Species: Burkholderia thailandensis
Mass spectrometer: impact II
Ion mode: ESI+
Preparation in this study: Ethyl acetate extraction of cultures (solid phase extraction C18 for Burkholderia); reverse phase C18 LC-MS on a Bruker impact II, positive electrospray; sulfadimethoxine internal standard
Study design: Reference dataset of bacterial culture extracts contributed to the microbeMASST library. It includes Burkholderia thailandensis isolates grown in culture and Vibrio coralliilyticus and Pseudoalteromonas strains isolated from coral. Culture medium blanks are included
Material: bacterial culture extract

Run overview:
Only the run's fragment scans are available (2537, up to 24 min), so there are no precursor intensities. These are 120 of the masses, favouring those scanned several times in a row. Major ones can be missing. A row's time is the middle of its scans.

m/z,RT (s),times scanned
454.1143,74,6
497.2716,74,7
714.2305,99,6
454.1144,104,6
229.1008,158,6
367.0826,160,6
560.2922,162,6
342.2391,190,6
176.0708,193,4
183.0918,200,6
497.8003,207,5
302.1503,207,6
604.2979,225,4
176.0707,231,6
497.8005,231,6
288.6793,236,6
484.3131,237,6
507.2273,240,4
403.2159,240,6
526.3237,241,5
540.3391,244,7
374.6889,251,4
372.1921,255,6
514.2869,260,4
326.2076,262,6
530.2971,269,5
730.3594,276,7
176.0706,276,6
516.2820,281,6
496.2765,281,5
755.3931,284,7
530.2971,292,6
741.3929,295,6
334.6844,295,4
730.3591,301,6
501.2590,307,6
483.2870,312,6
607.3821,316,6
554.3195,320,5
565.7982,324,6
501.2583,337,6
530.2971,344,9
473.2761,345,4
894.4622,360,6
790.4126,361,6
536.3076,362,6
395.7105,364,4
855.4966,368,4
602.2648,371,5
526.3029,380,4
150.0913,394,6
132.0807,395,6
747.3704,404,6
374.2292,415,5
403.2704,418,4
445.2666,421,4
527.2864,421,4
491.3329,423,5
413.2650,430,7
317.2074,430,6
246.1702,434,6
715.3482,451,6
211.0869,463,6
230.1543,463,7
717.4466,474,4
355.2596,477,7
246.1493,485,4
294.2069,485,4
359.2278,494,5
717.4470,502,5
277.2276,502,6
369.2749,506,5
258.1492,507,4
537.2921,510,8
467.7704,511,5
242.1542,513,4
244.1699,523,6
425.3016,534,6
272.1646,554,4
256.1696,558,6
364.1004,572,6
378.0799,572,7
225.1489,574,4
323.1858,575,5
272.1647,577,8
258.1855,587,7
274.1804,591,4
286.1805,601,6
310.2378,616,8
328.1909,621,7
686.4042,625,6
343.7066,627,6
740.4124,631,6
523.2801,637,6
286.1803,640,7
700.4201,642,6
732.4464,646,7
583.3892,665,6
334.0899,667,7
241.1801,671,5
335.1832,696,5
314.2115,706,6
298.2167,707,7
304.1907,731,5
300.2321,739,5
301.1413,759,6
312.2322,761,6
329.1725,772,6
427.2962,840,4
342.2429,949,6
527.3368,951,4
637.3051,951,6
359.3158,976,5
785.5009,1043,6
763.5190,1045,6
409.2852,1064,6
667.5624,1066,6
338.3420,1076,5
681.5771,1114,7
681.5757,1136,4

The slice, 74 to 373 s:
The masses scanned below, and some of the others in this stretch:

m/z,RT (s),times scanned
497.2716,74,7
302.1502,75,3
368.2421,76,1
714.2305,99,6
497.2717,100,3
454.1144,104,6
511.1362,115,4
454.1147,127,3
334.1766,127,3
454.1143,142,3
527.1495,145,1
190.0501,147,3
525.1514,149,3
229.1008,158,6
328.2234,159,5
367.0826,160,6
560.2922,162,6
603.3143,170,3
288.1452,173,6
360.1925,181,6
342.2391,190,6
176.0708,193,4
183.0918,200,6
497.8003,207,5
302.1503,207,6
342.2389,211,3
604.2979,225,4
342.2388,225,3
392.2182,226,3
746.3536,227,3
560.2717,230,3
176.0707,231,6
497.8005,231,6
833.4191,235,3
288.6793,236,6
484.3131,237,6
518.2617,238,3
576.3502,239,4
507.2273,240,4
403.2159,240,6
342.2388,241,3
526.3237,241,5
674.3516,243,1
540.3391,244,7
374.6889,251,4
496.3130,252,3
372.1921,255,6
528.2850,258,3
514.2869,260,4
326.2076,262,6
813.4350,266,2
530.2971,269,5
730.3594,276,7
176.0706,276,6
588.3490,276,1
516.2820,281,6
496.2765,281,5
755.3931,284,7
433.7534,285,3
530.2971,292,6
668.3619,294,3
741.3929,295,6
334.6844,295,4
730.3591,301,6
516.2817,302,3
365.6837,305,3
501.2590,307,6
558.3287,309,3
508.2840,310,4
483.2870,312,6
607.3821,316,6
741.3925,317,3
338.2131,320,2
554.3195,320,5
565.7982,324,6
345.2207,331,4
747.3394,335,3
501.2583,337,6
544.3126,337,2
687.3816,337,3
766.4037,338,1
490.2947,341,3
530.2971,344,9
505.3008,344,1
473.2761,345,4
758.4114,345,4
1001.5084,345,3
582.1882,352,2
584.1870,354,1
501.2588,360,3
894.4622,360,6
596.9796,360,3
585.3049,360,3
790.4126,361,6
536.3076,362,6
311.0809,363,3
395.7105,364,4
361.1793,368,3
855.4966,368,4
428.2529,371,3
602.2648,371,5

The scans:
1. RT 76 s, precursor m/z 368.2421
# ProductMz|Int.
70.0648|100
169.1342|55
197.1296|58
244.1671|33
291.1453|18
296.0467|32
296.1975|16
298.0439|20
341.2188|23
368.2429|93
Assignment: Small ions: 70.0648 C4H8N+.

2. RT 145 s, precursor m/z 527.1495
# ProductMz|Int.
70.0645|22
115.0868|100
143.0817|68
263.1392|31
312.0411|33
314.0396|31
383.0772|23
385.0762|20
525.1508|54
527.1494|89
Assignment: Small ions: 143.0817 C6H11N2O2+, 115.0868 C5H11N2O+, 70.0645 C4H8N+.

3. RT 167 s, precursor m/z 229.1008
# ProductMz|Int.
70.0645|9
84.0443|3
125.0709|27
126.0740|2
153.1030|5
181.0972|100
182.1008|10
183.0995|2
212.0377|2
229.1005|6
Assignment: Losses from the precursor: CH4S to 181.0972. Assigned product ions: 181.0972 C9H13N2O2+, 153.1030 C8H13N2O+, 125.0709 C6H9N2O+, 70.0645 C4H8N+. Tentatively cyclo(methionylpropyl), CSCCC1NC(=O)C2CCCN2C1=O or a related isomer (C10H16N2O2S, [M+H]+). (p = 0.60)

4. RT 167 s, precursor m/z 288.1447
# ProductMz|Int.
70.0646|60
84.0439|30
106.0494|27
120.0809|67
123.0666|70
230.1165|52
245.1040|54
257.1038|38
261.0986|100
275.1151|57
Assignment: Small ions: 123.0666 C5H7N4+, 120.0809 C8H10N+, 106.0494 C3H8NO3+, 84.0439 C4H6NO+, 70.0646 C4H8N+.

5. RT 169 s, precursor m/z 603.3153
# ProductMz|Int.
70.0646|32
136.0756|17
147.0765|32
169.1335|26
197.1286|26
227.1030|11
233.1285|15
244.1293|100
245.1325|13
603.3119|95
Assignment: [M+H]+ of C29H42N6O8; probably CC(C)C(N)C(=O)N1CCCC1C(=O)NC(Cc1ccc(O)cc1)C(=O)N1CCCC1C(=O)NC(CCC(N)=O)C(=O)O or a near isomer. (p = 0.79)

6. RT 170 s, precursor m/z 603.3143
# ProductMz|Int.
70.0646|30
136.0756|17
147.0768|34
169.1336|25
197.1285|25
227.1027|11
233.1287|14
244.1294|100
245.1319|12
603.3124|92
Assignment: Peaks explained: 244.1294 C10H18N3O4+, 147.0768 C5H11N2O3+. [M+H]+ of C29H42N6O8; probably CC(C)C(N)C(=O)N1CCCC1C(=O)NC(Cc1ccc(O)cc1)C(=O)N1CCCC1C(=O)NC(CCC(N)=O)C(=O)O or a near isomer. (p = 0.79)

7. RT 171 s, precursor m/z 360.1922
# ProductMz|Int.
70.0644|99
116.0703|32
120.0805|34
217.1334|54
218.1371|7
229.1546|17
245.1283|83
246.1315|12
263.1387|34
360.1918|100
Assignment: [M+H]+ of C19H25N3O4; probably Phe-Pro-Pro, NC(Cc1ccccc1)C(=O)N1CCCC1C(=O)N1CCCC1C(=O)O or a near isomer. (p = 0.73) Class: Polypeptides.

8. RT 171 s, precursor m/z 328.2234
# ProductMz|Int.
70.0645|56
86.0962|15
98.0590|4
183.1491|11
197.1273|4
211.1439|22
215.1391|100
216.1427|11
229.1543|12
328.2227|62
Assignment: Assigned product ions: 215.1391 C10H19N2O3+, 211.1439 C11H19N2O2+, 70.0645 C4H8N+. C16H30N3O4+; most likely C16H29N3O4 as [M+H]+. No structure assigned. (p = 1.00).
Candidates for C16H29N3O4 [M+H]+, with the chance of each: Ile-Pro-Val, CCC(C)C(N)C(=O)N1CCCC1C(=O)NC(C(=O)O)C(C)C: 0.28; Leu-Pro-Val, CC(C)CC(N)C(=O)N1CCCC1C(=O)NC(C(=O)O)C(C)C: 0.10; CCC(C)C(NC(=O)C1CCCN1C(=O)C(N)C(C)C)C(=O)O: 0.03; something else: 0.59

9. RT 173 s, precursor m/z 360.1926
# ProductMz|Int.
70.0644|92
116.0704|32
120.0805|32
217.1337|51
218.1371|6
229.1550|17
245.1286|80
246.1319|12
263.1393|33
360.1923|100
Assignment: Fragment formulas: 245.1286 C14H17N2O2+, 70.0644 C4H8N+. [M+H]+ of C19H25N3O4; probably Phe-Pro-Pro, NC(Cc1ccccc1)C(=O)N1CCCC1C(=O)N1CCCC1C(=O)O or a near isomer. (p = 0.73)

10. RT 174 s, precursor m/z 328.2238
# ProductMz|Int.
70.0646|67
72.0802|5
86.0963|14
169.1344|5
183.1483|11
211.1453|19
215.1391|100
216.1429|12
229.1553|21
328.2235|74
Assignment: Assigned ions: 229.1553 C11H21N2O3+, 215.1391 C10H19N2O3+, 70.0646 C4H8N+. C16H30N3O4+; most likely C16H29N3O4 as [M+H]+. No structure assigned. (p = 0.99).
Candidates for C16H29N3O4 [M+H]+, with the chance of each: Ile-Pro-Val, CCC(C)C(N)C(=O)N1CCCC1C(=O)NC(C(=O)O)C(C)C: 0.28; Leu-Pro-Val, CC(C)CC(N)C(=O)N1CCCC1C(=O)NC(C(=O)O)C(C)C: 0.10; CCC(C)C(NC(=O)C1CCCN1C(=O)C(N)C(C)C)C(=O)O: 0.03; something else: 0.59

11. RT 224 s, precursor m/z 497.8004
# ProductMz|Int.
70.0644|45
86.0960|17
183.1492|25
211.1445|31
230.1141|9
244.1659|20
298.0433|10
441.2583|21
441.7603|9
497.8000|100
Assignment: Small ions: 86.0960 C5H12N+.

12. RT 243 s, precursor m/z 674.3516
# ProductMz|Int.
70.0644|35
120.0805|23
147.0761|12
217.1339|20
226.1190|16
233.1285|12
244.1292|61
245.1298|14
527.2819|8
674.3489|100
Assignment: Fragment formulas: 244.1292 C10H18N3O4+, 233.1285 C13H17N2O2+, 226.1190 C10H16N3O3+, 217.1339 C13H17N2O+, 120.0805 C8H10N+, 70.0644 C4H8N+. Tentatively CC(C)C(NC(=O)C(CO)NC(=O)C(CCC(N)=O)NC(=O)C1CCCN1C(=O)C1CCCN1C(=O)C(N)Cc1ccccc1)C(=O)O or a related isomer (C32H47N7O9, [M+H]+). (p = 0.52). Class: Polypeptides.
Candidates for C32H47N7O9 [M+H]+, with the chance of each: CC(C)C(NC(=O)C(CO)NC(=O)C(CCC(N)=O)NC(=O)C1CCCN1C(=O)C1CCCN1C(=O)C(N)Cc1ccccc1)C(=O)O: 0.27; CC(N)C(=O)NC(C(=O)N1CCCC1C(=O)NC(Cc1ccc(O)cc1)C(=O)N1CCCC1C(=O)NC(CCC(N)=O)C(=O)O)C(C)C: 0.05; CC(C)C(NC(=O)C1CCCN1C(=O)C(N)Cc1ccccc1)C(=O)NC(CO)C(=O)N1CCCC1C(=O)NC(CCC(N)=O)C(=O)O (in silico): 0.04; something else: 0.64

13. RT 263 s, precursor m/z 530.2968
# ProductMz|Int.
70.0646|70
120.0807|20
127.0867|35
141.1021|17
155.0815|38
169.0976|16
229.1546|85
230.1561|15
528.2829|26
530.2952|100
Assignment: Fragments: 229.1546 C11H21N2O3+, 155.0815 C7H11N2O2+, 141.1021 C7H13N2O+, 127.0867 C6H11N2O+, 120.0807 C8H10N+, 70.0646 C4H8N+. Tentatively CCC(C)C(NC(=O)C1CCCN1C(=O)CNC(=O)C1CCCN1C(=O)C(N)Cc1ccccc1)C(=O)O or a related isomer (C27H39N5O6, [M+H]+). (p = 0.53).
Candidates for C27H39N5O6 [M+H]+, with the chance of each: CCC(C)C(NC(=O)C1CCCN1C(=O)CNC(=O)C1CCCN1C(=O)C(N)Cc1ccccc1)C(=O)O: 0.40; CC(C)CC(NC(=O)C1CCCN1C(=O)CNC(=O)C1CCCN1C(=O)C(N)Cc1ccccc1)C(=O)O (in silico): 0.04; something else: 0.56

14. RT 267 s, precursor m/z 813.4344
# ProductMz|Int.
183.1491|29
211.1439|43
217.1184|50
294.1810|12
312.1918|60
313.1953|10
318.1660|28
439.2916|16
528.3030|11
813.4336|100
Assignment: Tentative composition C36H61N8O13+. (p = 0.63)

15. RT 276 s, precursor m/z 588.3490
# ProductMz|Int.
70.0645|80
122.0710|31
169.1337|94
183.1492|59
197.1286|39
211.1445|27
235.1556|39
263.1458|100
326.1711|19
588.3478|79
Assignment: C29H46N7O6+; most likely C29H45N7O6 as [M+H]+. No structure assigned. (p = 0.71)

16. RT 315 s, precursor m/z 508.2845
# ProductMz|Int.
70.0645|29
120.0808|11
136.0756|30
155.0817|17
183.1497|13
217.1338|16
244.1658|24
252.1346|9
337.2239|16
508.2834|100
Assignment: Small ions: 155.0817 C7H11N2O2+, 136.0756 C8H10NO+, 120.0808 C8H10N+, 70.0645 C4H8N+. Ranked ion formulas (unconfirmed): C26H42N3O5S+ 0.42.

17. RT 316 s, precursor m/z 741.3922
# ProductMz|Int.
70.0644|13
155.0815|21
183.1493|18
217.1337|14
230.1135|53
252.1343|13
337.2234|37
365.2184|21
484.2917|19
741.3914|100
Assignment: C36H53N8O9+; most likely C36H52N8O9 as [M+H]+. No structure assigned. (p = 0.88).
Candidates for C36H52N8O9 [M+H]+, with the chance of each: CCC(C)C(NC(=O)C1CCCN1C(=O)CNC(=O)C1CCCN1C(=O)C(N)Cc1ccccc1)C(=O)N1CCCC1C(=O)NC(CC(N)=O)C(=O)O: 0.47; something else: 0.53

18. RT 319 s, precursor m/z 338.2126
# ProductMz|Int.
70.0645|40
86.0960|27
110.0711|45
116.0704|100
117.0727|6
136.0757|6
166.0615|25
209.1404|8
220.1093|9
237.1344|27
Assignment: Small ions: 136.0757 C8H10NO+, 116.0704 C5H10NO2+, 110.0711 C5H8N3+, 86.0960 C5H12N+.

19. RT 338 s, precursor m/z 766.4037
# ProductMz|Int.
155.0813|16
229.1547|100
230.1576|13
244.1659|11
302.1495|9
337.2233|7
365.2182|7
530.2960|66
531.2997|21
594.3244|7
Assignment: Small ions: 155.0813 C7H11N2O2+.

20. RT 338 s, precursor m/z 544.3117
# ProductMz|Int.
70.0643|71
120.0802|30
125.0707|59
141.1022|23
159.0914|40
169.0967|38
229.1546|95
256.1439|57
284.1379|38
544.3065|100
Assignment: Small ions: 159.0914 C10H11N2+, 141.1022 C7H13N2O+, 125.0707 C6H9N2O+, 120.0802 C8H10N+.

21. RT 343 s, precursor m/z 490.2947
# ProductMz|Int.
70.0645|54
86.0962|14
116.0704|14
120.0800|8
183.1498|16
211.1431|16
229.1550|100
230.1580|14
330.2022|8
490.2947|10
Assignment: Small ions: 116.0704 C5H10NO2+, 86.0962 C5H12N+.

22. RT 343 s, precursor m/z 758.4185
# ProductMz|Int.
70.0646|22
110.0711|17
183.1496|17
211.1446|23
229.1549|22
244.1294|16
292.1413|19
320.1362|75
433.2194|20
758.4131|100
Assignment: Small ions: 110.0711 C5H8N3+, 70.0646 C4H8N+.

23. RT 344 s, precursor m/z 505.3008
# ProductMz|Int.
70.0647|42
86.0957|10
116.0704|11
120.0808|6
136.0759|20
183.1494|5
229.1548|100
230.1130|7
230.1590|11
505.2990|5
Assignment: Fragment formulas: 230.1130 C9H16N3O4+, 229.1548 C11H21N2O3+, 136.0759 C8H10NO+, 116.0704 C5H10NO2+, 86.0957 C5H12N+, 70.0647 C4H8N+. Tentatively CCC(C)C(NC(=O)C1CCCN1C(=O)C(NC(=O)C(N)Cc1ccc(O)cc1)C(C)CC)C(=O)O or a related isomer (C26H40N4O6, [M+H]+). (p = 0.53)

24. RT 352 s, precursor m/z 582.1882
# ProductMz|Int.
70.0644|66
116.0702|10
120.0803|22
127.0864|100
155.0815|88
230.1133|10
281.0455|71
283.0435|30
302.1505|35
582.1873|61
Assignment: Small ions: 155.0815 C7H11N2O2+, 127.0864 C6H11N2O+, 120.0803 C8H10N+, 116.0702 C5H10NO2+. Ranked ion formulas (unconfirmed): C27H33N3NaO8S+ 0.12.

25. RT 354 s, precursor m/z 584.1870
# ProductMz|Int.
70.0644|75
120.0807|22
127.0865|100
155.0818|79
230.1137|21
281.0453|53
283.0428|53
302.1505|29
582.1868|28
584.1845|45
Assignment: Small ions: 155.0818 C7H11N2O2+, 127.0865 C6H11N2O+, 120.0807 C8H10N+.

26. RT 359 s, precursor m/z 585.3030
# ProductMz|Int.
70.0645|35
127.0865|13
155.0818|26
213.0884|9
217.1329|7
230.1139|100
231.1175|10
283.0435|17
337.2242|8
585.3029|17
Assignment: Small ions: 155.0818 C7H11N2O2+, 127.0865 C6H11N2O+.

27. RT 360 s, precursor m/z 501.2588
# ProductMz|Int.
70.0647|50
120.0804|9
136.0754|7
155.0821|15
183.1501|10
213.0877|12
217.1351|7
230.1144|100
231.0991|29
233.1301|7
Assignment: Small ions: 155.0821 C7H11N2O2+, 136.0754 C8H10NO+, 120.0804 C8H10N+, 70.0647 C4H8N+.

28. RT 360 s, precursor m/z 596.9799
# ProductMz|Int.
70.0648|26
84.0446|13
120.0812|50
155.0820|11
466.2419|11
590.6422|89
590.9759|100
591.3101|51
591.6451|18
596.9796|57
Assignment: Small ions: 155.0820 C7H11N2O2+, 120.0812 C8H10N+, 84.0446 C4H6NO+, 70.0648 C4H8N+.

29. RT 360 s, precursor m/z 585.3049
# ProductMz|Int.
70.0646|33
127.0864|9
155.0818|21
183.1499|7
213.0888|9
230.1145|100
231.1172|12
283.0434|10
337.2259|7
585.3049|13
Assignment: Small ions: 155.0818 C7H11N2O2+, 127.0864 C6H11N2O+, 70.0646 C4H8N+.

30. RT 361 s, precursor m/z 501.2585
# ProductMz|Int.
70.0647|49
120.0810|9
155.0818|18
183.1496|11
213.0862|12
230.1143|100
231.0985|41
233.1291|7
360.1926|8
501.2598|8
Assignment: Small ions: 155.0818 C7H11N2O2+, 120.0810 C8H10N+, 70.0647 C4H8N+.

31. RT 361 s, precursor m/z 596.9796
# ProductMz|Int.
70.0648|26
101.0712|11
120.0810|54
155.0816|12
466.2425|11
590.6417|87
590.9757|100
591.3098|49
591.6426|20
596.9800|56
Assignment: Small ions: 155.0816 C7H11N2O2+, 120.0810 C8H10N+, 101.0712 C4H9N2O+, 70.0648 C4H8N+.

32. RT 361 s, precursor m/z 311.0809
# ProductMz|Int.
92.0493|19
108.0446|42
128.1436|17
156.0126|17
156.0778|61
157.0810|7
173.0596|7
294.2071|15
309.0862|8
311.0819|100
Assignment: Fragment formulas: 108.0446 C6H6NO+, 92.0493 C6H6N+. Tentatively Sulfadimethoxine, COc1cc(NS(=O)(=O)c2ccc(N)cc2)nc(OC)n1 or a related isomer (C12H14N4O4S, [M+H]+). (p = 0.62). Class: Benzene and substituted derivatives.
Candidates for C12H14N4O4S [M+H]+, with the chance of each: Sulfadimethoxine, COc1cc(NS(=O)(=O)c2ccc(N)cc2)nc(OC)n1: 0.44; Sulfadoxine, COc1ncnc(NS(=O)(=O)c2ccc(N)cc2)c1OC: 0.12; sulphamoprine, COc1cc(OC)nc(NS(=O)(=O)c2ccc(N)cc2)n1: 0.09; something else: 0.35

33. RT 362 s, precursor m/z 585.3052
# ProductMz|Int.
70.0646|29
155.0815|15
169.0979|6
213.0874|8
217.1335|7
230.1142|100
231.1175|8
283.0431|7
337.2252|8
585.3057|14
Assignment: Small ions: 155.0815 C7H11N2O2+, 70.0646 C4H8N+.

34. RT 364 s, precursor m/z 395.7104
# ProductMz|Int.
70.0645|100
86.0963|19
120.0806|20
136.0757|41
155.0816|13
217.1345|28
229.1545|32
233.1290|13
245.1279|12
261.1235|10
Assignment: Small ions: 155.0816 C7H11N2O2+, 136.0757 C8H10NO+, 120.0806 C8H10N+, 86.0963 C5H12N+, 70.0645 C4H8N+.

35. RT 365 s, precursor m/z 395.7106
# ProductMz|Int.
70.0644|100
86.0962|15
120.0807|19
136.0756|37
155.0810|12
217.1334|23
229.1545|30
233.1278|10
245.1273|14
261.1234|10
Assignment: Small ions: 136.0756 C8H10NO+, 120.0807 C8H10N+, 86.0962 C5H12N+.

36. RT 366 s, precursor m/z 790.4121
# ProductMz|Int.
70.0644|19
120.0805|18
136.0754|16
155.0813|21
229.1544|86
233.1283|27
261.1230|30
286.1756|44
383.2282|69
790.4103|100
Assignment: [M+H]+ of C41H55N7O9; probably CCC(C)C(NC(=O)C1CCCN1C(=O)CNC(=O)C1CCCN1C(=O)C(Cc1ccccc1)NC(=O)C1CCCN1C(=O)C(N)Cc1ccc(O)cc1)C(=O)O or a near isomer. (p = 0.73)

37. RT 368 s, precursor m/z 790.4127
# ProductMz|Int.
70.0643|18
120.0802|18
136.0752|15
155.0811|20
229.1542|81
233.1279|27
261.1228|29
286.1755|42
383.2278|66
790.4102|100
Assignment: Assigned ions: 286.1755 C13H24N3O4+, 229.1542 C11H21N2O3+. [M+H]+ of C41H55N7O9; probably CCC(C)C(NC(=O)C1CCCN1C(=O)CNC(=O)C1CCCN1C(=O)C(Cc1ccccc1)NC(=O)C1CCCN1C(=O)C(N)Cc1ccc(O)cc1)C(=O)O or a near isomer. (p = 0.73)

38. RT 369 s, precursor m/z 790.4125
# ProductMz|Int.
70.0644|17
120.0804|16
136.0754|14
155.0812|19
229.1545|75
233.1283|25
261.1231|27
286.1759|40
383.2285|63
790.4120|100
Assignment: [M+H]+ of C41H55N7O9; probably CCC(C)C(NC(=O)C1CCCN1C(=O)CNC(=O)C1CCCN1C(=O)C(Cc1ccccc1)NC(=O)C1CCCN1C(=O)C(N)Cc1ccc(O)cc1)C(=O)O or a near isomer. (p = 0.73)

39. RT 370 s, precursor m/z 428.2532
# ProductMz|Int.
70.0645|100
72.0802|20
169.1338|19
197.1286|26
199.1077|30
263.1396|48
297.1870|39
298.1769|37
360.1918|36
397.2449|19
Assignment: Small ions: 169.1338 C9H17N2O+, 72.0802 C4H10N+, 70.0645 C4H8N+.

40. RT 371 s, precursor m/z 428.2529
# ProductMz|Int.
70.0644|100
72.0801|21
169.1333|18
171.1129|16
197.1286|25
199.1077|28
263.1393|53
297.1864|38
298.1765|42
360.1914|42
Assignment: Small ions: 171.1129 C8H15N2O2+, 169.1333 C9H17N2O+.

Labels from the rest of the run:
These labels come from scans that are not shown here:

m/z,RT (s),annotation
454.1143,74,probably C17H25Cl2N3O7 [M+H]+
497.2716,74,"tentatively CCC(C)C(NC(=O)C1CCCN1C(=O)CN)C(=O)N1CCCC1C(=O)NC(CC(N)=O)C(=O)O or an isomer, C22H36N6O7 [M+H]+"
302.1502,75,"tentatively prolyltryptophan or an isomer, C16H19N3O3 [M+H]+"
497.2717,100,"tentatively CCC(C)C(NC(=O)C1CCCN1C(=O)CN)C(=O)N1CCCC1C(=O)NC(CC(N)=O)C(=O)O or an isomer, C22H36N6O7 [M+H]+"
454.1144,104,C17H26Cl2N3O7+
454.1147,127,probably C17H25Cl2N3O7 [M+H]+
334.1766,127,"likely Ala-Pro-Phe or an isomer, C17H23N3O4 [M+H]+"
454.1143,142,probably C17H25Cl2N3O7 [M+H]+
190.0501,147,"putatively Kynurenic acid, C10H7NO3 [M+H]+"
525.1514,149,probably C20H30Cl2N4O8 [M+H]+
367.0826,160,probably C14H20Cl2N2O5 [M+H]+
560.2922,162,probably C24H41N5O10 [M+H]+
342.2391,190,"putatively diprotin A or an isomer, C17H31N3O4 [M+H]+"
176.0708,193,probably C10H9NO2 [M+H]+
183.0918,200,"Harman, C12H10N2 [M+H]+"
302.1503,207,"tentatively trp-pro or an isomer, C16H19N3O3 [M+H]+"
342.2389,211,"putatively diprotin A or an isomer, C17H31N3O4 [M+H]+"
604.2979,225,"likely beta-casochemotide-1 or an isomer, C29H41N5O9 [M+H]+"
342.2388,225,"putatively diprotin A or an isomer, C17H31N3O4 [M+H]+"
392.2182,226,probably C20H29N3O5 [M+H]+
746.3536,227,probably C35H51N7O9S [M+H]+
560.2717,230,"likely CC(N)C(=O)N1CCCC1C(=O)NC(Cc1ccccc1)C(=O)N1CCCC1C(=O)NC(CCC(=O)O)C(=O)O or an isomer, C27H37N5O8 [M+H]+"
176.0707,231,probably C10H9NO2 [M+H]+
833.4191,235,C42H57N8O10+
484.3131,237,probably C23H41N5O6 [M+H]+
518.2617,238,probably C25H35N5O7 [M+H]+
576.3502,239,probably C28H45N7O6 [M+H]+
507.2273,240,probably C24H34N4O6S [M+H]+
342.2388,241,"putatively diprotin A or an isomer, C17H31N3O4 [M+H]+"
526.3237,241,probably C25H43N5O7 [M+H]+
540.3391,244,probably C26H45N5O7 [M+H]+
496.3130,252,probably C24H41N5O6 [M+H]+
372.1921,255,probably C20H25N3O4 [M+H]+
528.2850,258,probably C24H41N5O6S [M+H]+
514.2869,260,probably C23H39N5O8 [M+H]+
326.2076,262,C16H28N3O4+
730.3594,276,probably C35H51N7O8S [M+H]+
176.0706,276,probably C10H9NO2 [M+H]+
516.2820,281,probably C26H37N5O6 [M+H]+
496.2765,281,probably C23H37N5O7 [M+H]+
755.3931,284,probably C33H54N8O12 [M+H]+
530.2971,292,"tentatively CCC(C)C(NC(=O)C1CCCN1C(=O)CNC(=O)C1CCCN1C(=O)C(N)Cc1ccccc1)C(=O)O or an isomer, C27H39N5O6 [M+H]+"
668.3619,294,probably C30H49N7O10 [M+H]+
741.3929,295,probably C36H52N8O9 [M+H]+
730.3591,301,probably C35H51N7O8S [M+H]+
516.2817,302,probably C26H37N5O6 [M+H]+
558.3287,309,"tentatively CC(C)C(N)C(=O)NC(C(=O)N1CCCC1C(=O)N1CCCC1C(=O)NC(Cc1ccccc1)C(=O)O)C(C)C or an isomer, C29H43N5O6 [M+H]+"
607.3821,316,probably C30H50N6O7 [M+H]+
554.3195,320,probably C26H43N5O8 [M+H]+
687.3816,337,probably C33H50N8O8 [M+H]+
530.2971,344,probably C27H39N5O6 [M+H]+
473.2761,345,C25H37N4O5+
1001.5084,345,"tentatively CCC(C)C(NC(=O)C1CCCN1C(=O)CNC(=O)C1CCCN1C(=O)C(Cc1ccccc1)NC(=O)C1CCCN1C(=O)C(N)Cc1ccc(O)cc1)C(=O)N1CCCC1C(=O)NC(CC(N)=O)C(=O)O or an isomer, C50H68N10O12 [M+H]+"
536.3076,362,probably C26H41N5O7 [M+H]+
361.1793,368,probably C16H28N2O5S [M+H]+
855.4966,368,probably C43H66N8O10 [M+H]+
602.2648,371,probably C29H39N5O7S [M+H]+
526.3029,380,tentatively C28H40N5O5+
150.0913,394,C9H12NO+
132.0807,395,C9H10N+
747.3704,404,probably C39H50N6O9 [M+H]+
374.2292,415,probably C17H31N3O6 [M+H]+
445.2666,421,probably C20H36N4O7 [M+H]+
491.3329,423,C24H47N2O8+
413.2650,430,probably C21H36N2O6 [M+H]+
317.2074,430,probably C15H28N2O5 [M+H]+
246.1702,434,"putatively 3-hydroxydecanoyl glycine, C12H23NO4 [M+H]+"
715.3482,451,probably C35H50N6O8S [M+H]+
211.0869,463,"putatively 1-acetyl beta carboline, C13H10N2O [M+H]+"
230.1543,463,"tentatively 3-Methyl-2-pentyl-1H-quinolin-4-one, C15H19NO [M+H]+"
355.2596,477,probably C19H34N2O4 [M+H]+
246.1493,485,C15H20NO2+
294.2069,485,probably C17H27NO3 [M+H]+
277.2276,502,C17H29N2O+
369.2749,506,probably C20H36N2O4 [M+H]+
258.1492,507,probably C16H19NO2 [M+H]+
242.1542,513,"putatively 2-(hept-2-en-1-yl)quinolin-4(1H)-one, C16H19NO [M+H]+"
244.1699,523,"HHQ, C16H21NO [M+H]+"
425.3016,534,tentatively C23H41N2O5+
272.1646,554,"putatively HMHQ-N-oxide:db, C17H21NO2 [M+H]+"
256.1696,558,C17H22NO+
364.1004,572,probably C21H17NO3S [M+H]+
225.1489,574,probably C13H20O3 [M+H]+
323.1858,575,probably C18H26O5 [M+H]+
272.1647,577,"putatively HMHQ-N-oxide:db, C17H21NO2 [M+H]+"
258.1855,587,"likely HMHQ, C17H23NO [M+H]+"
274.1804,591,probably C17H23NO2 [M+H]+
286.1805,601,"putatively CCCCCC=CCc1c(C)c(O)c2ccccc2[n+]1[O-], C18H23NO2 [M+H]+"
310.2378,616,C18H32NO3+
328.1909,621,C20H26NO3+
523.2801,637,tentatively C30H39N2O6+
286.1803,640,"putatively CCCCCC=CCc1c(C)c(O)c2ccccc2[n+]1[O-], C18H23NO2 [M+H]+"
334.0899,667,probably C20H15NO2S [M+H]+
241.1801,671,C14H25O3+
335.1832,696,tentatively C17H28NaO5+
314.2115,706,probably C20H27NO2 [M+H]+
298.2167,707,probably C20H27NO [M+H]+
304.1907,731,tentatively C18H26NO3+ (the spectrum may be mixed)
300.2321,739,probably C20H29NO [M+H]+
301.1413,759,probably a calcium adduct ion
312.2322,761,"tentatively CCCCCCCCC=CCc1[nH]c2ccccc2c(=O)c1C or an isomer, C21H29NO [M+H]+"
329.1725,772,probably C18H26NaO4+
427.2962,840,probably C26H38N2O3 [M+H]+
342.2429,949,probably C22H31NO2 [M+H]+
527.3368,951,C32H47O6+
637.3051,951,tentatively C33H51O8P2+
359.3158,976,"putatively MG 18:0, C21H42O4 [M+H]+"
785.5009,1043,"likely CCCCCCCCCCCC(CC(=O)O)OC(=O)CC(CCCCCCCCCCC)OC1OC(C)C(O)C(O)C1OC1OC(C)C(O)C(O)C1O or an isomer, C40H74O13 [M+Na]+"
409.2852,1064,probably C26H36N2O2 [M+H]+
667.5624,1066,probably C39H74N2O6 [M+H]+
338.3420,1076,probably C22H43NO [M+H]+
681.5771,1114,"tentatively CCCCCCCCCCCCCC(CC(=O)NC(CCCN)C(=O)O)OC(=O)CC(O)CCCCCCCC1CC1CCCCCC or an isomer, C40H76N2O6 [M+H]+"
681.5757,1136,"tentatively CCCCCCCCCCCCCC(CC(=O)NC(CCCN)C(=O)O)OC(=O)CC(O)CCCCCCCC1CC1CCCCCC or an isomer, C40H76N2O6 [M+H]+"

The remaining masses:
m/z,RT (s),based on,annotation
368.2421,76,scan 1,not assigned
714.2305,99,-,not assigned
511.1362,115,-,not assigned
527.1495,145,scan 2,not assigned
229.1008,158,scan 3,"tentatively cyclo(methionylpropyl) or an isomer, C10H16N2O2S [M+H]+"
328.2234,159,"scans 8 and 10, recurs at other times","probably C16H29N3O4 [M+H]+ (perhaps background, or a peak's tail)"
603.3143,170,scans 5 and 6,"likely CC(C)C(N)C(=O)N1CCCC1C(=O)NC(Cc1ccc(O)cc1)C(=O)N1CCCC1C(=O)NC(CCC(N)=O)C(=O)O or an isomer, C29H42N6O8 [M+H]+"
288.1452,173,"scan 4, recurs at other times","not assigned (perhaps background, or a peak's tail)"
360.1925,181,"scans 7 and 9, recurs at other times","likely Phe-Pro-Pro or an isomer, C19H25N3O4 [M+H]+ (perhaps background, or a peak's tail)"
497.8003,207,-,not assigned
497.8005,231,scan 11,not assigned
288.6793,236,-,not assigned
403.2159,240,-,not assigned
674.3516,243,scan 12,"tentatively CC(C)C(NC(=O)C(CO)NC(=O)C(CCC(N)=O)NC(=O)C1CCCN1C(=O)C1CCCN1C(=O)C(N)Cc1ccccc1)C(=O)O or an isomer, C32H47N7O9 [M+H]+"
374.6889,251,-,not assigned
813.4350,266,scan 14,tentatively C36H61N8O13+
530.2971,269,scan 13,"tentatively CCC(C)C(NC(=O)C1CCCN1C(=O)CNC(=O)C1CCCN1C(=O)C(N)Cc1ccccc1)C(=O)O or an isomer, C27H39N5O6 [M+H]+"
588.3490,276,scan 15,probably C29H45N7O6 [M+H]+
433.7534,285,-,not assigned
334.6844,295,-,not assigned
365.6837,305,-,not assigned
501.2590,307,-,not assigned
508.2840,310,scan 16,not assigned
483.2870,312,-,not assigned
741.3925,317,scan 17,probably C36H52N8O9 [M+H]+
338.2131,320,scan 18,not assigned
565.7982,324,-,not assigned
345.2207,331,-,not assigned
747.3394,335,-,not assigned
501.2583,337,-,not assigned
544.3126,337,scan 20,not assigned
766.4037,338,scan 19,not assigned
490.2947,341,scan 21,not assigned
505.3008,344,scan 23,"tentatively CCC(C)C(NC(=O)C1CCCN1C(=O)C(NC(=O)C(N)Cc1ccc(O)cc1)C(C)CC)C(=O)O or an isomer, C26H40N4O6 [M+H]+"
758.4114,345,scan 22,not assigned
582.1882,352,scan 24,not assigned
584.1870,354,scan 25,not assigned
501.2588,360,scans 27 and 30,not assigned
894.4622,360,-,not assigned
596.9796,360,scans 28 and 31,not assigned
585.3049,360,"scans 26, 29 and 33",not assigned
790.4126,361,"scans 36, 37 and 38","likely CCC(C)C(NC(=O)C1CCCN1C(=O)CNC(=O)C1CCCN1C(=O)C(Cc1ccccc1)NC(=O)C1CCCN1C(=O)C(N)Cc1ccc(O)cc1)C(=O)O or an isomer, C41H55N7O9 [M+H]+"
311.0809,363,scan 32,"tentatively Sulfadimethoxine or an isomer, C12H14N4O4S [M+H]+, often an added standard"
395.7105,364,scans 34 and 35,not assigned
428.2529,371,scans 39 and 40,not assigned
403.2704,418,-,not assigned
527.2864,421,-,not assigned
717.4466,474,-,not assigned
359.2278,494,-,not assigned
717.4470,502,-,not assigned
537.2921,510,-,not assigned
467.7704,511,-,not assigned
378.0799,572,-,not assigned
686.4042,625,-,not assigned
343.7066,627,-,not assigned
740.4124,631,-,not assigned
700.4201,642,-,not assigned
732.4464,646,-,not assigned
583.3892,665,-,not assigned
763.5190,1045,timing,probably [M+H]+ of the molecule that gives 785.5009 (C40H74O13)

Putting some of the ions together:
- At 1043 s, 2 masses probably come from one molecule, likely CCCCCCCCCCCC(CC(=O)O)OC(=O)CC(CCCCCCCCCCC)OC1OC(C)C(O)C(O)C1OC1OC(C)C(O)C(O)C1O or an isomer (C40H74O13): 785.5009 [M+Na]+ and 763.5190 [M+H]+.